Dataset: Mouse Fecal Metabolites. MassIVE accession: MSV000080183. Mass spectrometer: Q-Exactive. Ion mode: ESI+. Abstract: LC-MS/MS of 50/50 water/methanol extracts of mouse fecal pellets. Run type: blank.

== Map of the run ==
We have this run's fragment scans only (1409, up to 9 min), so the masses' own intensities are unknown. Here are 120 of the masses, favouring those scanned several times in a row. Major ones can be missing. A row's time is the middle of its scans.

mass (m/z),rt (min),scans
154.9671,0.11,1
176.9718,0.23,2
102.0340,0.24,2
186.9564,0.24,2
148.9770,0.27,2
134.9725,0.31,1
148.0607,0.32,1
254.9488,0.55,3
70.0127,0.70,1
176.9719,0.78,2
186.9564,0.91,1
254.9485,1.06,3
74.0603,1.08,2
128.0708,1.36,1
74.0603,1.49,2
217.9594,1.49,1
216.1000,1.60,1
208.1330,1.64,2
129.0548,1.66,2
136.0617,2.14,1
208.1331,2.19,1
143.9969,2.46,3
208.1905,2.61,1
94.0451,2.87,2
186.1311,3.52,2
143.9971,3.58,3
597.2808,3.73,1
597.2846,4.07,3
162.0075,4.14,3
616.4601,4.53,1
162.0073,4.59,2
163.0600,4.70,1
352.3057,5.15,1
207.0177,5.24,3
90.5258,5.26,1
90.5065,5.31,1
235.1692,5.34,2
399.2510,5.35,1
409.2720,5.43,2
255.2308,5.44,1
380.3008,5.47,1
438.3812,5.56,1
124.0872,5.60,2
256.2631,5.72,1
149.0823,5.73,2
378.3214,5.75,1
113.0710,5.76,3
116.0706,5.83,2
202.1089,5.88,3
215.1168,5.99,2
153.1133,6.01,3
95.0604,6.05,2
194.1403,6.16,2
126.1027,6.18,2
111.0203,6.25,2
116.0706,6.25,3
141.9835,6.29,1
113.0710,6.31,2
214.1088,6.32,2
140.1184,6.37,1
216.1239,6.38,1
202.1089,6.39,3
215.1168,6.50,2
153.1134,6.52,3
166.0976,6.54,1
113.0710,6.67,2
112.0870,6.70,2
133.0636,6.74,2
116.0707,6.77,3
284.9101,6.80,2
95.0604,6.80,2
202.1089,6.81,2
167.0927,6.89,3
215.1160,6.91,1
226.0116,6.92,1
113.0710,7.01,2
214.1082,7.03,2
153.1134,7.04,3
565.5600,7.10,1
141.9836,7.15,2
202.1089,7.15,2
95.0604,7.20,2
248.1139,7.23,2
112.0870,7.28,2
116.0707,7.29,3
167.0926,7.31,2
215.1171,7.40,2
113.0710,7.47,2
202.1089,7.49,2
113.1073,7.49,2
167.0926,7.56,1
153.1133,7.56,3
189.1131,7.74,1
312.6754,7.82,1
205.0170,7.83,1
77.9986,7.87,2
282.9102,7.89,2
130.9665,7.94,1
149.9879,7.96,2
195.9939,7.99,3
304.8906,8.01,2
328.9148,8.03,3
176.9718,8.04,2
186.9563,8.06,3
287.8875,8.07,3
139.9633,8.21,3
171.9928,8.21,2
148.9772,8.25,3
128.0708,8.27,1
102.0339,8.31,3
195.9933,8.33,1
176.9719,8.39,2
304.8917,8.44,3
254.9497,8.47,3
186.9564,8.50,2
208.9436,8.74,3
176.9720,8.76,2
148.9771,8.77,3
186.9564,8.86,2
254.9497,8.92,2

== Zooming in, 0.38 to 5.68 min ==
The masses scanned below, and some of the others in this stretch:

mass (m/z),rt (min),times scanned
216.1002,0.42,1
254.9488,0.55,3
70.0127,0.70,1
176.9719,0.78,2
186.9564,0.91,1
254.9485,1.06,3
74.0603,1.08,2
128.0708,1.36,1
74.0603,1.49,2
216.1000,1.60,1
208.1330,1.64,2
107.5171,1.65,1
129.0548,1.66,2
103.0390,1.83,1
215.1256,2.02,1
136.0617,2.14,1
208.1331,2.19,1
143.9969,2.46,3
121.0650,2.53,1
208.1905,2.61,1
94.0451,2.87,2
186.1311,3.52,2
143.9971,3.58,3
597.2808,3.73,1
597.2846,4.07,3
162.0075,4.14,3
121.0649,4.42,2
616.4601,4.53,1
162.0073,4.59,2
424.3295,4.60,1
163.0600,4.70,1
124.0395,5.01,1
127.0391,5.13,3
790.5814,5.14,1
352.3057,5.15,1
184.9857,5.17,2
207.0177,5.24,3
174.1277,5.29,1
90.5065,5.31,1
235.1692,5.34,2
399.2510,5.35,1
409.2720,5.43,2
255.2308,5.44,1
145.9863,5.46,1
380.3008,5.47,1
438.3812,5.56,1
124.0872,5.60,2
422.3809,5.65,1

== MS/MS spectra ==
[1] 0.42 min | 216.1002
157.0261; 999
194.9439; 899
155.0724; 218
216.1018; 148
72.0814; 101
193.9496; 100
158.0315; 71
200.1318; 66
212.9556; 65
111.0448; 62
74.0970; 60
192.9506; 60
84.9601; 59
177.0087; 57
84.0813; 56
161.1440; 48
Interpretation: Ion formula C11H15NNaO2+; adduct and structure open. Another ion of the same compound would help confirm this.

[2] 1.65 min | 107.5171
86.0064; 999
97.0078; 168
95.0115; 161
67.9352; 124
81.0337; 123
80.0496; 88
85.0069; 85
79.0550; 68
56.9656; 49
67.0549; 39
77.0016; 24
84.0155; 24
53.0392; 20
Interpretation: Formula: undetermined. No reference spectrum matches.

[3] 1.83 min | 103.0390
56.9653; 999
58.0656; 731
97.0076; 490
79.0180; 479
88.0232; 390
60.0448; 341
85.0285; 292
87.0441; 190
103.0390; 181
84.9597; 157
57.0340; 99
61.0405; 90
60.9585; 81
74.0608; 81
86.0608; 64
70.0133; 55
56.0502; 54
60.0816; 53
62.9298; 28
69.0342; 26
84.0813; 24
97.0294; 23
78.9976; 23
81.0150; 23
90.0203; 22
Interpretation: Best ion formula, uncertain: C4H7O3+. Some main peaks are unassigned, so the spectrum may be mixed.

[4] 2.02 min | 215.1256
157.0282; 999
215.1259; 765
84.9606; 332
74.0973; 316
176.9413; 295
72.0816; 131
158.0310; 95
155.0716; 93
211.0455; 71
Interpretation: Low-mass fragments fit 72.0816 C4H10N+. Formula: undetermined. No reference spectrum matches.

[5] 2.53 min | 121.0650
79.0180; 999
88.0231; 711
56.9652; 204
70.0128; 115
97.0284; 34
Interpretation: Ion formula C8H9O+; adduct and structure open. Some main peaks are unassigned, so the spectrum may be mixed.

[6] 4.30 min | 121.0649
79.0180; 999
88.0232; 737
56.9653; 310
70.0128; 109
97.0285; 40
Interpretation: Ion formula C8H9O+; adduct and structure open. Some main peaks are unassigned, so the spectrum may be mixed.

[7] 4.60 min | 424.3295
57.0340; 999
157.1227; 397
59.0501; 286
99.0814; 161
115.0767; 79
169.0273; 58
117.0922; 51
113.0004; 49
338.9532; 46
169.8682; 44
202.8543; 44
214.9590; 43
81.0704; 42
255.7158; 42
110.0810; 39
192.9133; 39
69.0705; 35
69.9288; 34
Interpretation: [M+NH4]+ of C21H42O7; best candidate, uncertain: C=CCOCC(C)OCC(C)OCC(C)OCC(C)OCC(C)OCC(C)O. Estimated probability 0.59.
Fragment ions:
  57.0340 C3H5O+
  59.0501 C3H7O+
  81.0704 C6H9+
  99.0814 C6H11O+
  117.0922 C6H13O2+
  157.1227 C9H17O2+
Candidates for C21H42O7 [M+NH4]+, with the chance of each:
  C=CCOCC(C)OCC(C)OCC(C)OCC(C)OCC(C)OCC(C)O: 59%
  C=CCOC(C)COC(C)COC(C)COC(C)COC(C)COC(C)CO (in silico): 3%
  other: 38%

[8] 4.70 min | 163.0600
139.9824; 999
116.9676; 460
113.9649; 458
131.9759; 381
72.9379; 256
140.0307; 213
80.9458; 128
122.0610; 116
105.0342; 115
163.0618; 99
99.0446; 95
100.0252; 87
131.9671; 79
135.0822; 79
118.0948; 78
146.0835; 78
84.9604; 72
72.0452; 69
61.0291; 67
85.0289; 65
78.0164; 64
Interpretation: Best ion formula, uncertain: C6H11O5+. Some main peaks are unassigned, so the spectrum may be mixed.

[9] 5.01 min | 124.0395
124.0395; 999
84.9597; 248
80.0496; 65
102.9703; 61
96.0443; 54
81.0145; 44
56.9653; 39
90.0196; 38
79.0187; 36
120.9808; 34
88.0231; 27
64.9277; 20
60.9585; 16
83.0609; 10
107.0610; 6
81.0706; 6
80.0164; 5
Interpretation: Best ion formula, uncertain: C6H6NO2+. A better scan would help confirm this.

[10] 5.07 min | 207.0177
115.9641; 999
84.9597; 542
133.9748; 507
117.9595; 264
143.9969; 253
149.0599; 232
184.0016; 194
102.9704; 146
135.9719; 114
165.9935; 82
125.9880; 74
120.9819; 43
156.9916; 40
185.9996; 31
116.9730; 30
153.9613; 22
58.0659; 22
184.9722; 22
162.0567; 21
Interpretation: Reads as inorganic or metal-containing ion. Estimated probability 0.80.

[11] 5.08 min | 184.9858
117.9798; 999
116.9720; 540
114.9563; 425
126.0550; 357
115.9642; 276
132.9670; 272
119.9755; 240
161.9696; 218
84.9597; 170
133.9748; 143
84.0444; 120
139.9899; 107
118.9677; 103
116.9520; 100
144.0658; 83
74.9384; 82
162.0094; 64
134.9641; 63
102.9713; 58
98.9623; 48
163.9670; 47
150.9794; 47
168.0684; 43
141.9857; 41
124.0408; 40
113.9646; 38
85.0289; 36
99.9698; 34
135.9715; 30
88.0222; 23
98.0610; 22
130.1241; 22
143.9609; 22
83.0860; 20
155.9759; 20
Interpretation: Reads as inorganic or metal-containing ion. A better scan would help confirm this. Estimated probability 0.78.

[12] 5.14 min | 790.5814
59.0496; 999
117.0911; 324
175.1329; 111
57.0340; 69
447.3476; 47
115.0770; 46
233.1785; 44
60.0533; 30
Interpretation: [M+NH4]+ of C39H80O14, probably CC(O)COC(C)COC(C)COC(C)COC(C)COC(C)COC(C)COC(C)COC(C)COC(C)COC(C)COC(C)COC(C)CO. Estimated probability 0.77.
Fragment ions:
  57.0340 C3H5O+
  59.0496 C3H7O+
  117.0911 C6H13O2+
  175.1329 C9H19O3+
Candidates for C39H80O14 [M+NH4]+, with the chance of each:
  CC(O)COC(C)COC(C)COC(C)COC(C)COC(C)COC(C)COC(C)COC(C)COC(C)COC(C)COC(C)COC(C)CO: 77%
  other: 23%

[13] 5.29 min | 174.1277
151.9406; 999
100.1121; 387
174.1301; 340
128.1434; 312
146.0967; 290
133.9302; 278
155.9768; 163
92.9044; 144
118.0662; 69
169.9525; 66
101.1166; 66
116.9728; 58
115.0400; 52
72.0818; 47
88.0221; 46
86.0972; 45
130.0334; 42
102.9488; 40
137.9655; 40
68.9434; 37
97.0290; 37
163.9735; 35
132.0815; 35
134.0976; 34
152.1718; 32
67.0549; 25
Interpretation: Best ion formula, uncertain: C12H16N+. Some main peaks are unassigned, so the spectrum may be mixed.

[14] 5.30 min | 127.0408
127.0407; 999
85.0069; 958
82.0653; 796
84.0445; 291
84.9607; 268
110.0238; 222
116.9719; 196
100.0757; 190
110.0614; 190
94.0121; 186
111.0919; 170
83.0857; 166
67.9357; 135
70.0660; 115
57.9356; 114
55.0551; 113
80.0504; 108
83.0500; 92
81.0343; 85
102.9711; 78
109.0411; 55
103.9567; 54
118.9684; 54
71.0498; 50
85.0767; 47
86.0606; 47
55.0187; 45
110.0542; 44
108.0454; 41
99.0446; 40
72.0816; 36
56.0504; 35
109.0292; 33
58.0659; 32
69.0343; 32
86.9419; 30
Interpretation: Low-mass fragments fit 83.0500 C5H7O+, 81.0343 C5H5O+, 71.0498 C4H7O+, 55.0551 C4H7+. Formula: undetermined. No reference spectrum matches.

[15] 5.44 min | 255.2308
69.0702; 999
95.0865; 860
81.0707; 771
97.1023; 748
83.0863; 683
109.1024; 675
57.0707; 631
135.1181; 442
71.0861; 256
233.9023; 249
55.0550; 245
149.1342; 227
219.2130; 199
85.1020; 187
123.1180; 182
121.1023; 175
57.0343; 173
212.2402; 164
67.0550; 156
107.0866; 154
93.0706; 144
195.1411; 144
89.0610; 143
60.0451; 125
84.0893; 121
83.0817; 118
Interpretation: Low-mass fragments fit 85.1020 C6H13+, 83.0863 C6H11+, 81.0707 C6H9+, 71.0861 C5H11+, 69.0702 C5H9+, 67.0550 C5H7+, 57.0707 C4H9+, 57.0343 C3H5O+, 55.0550 C4H7+. Formula: undetermined. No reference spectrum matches.

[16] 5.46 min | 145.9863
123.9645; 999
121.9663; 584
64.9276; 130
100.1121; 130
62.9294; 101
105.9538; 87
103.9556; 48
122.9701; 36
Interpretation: Reads as inorganic or metal-containing ion. Estimated probability 0.80.

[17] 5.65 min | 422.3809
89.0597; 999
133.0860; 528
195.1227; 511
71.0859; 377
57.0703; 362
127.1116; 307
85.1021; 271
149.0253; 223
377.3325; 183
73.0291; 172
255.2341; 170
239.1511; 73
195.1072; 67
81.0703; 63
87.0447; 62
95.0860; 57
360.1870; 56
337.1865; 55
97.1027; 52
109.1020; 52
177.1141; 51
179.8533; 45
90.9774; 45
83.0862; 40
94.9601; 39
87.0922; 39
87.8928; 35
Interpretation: Tentatively 2-[2-[2-(2-pentadecoxyethoxy)ethoxy]ethoxy]ethanol, CCCCCCCCCCCCCCCOCCOCCOCCOCCO or a related isomer (C23H48O5, [M+NH4]+). Estimated probability 0.54. Likely class: Organooxygen compounds.
Fragment ions:
  57.0703 C4H9+
  71.0859 C5H11+
  73.0291 C3H5O2+
  81.0703 C6H9+
  85.1021 C6H13+
  87.0447 C4H7O2+
  95.0860 C7H11+
  109.1020 C8H13+
  127.1116 C8H15O+
  195.1227 C8H19O5+

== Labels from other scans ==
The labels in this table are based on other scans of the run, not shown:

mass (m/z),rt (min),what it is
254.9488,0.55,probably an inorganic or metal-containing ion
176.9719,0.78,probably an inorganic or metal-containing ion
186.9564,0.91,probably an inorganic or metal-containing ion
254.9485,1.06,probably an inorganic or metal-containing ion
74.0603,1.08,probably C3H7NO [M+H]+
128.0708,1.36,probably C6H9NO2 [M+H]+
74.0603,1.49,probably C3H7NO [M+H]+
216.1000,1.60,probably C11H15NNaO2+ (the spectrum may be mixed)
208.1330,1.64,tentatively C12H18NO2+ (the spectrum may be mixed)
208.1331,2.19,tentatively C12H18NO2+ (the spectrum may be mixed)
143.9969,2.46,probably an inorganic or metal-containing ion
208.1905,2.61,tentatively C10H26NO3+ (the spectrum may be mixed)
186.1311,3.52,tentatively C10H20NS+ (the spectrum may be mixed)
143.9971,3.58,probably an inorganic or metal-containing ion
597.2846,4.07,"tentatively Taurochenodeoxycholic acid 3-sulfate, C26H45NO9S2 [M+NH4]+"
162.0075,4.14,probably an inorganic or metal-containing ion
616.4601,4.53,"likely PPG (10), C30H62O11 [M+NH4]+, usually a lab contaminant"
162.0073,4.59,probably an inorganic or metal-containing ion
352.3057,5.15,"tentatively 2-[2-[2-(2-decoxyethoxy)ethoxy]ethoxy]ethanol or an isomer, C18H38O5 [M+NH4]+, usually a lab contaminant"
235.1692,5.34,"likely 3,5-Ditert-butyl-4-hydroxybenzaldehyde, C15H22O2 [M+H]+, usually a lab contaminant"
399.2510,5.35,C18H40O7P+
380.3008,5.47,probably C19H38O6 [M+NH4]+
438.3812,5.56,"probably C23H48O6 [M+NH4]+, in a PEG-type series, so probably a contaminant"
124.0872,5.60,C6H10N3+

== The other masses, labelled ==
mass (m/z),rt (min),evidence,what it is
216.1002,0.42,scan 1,probably C11H15NNaO2+
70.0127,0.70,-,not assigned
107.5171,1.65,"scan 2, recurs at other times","not assigned (perhaps background, or a peak's tail)"
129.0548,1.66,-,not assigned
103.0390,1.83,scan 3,tentatively C4H7O3+ (the spectrum may be mixed)
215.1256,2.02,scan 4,not assigned
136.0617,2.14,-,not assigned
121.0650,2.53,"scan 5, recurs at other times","probably C8H9O+ (the spectrum may be mixed) (perhaps background, or a peak's tail)"
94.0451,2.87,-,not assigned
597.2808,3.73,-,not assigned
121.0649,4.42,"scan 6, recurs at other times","probably C8H9O+ (the spectrum may be mixed) (perhaps background, or a peak's tail)"
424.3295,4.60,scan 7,"tentatively C=CCOCC(C)OCC(C)OCC(C)OCC(C)OCC(C)OCC(C)O, C21H42O7 [M+NH4]+, usually a lab contaminant"
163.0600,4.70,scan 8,tentatively C6H11O5+ (the spectrum may be mixed)
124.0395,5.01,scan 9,tentatively C6H6NO2+
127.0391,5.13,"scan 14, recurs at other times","not assigned (perhaps background, or a peak's tail)"
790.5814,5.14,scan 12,"likely CC(O)COC(C)COC(C)COC(C)COC(C)COC(C)COC(C)COC(C)COC(C)COC(C)COC(C)COC(C)COC(C)CO, C39H80O14 [M+NH4]+, usually a lab contaminant"
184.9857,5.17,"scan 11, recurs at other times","probably an inorganic or metal-containing ion (perhaps background, or a peak's tail)"
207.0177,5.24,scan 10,probably an inorganic or metal-containing ion
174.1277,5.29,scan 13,tentatively C12H16N+ (the spectrum may be mixed)
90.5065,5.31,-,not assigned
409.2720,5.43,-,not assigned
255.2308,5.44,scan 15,not assigned
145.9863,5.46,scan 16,probably an inorganic or metal-containing ion
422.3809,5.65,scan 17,"tentatively 2-[2-[2-(2-pentadecoxyethoxy)ethoxy]ethoxy]ethanol or an isomer, C23H48O5 [M+NH4]+, usually a lab contaminant"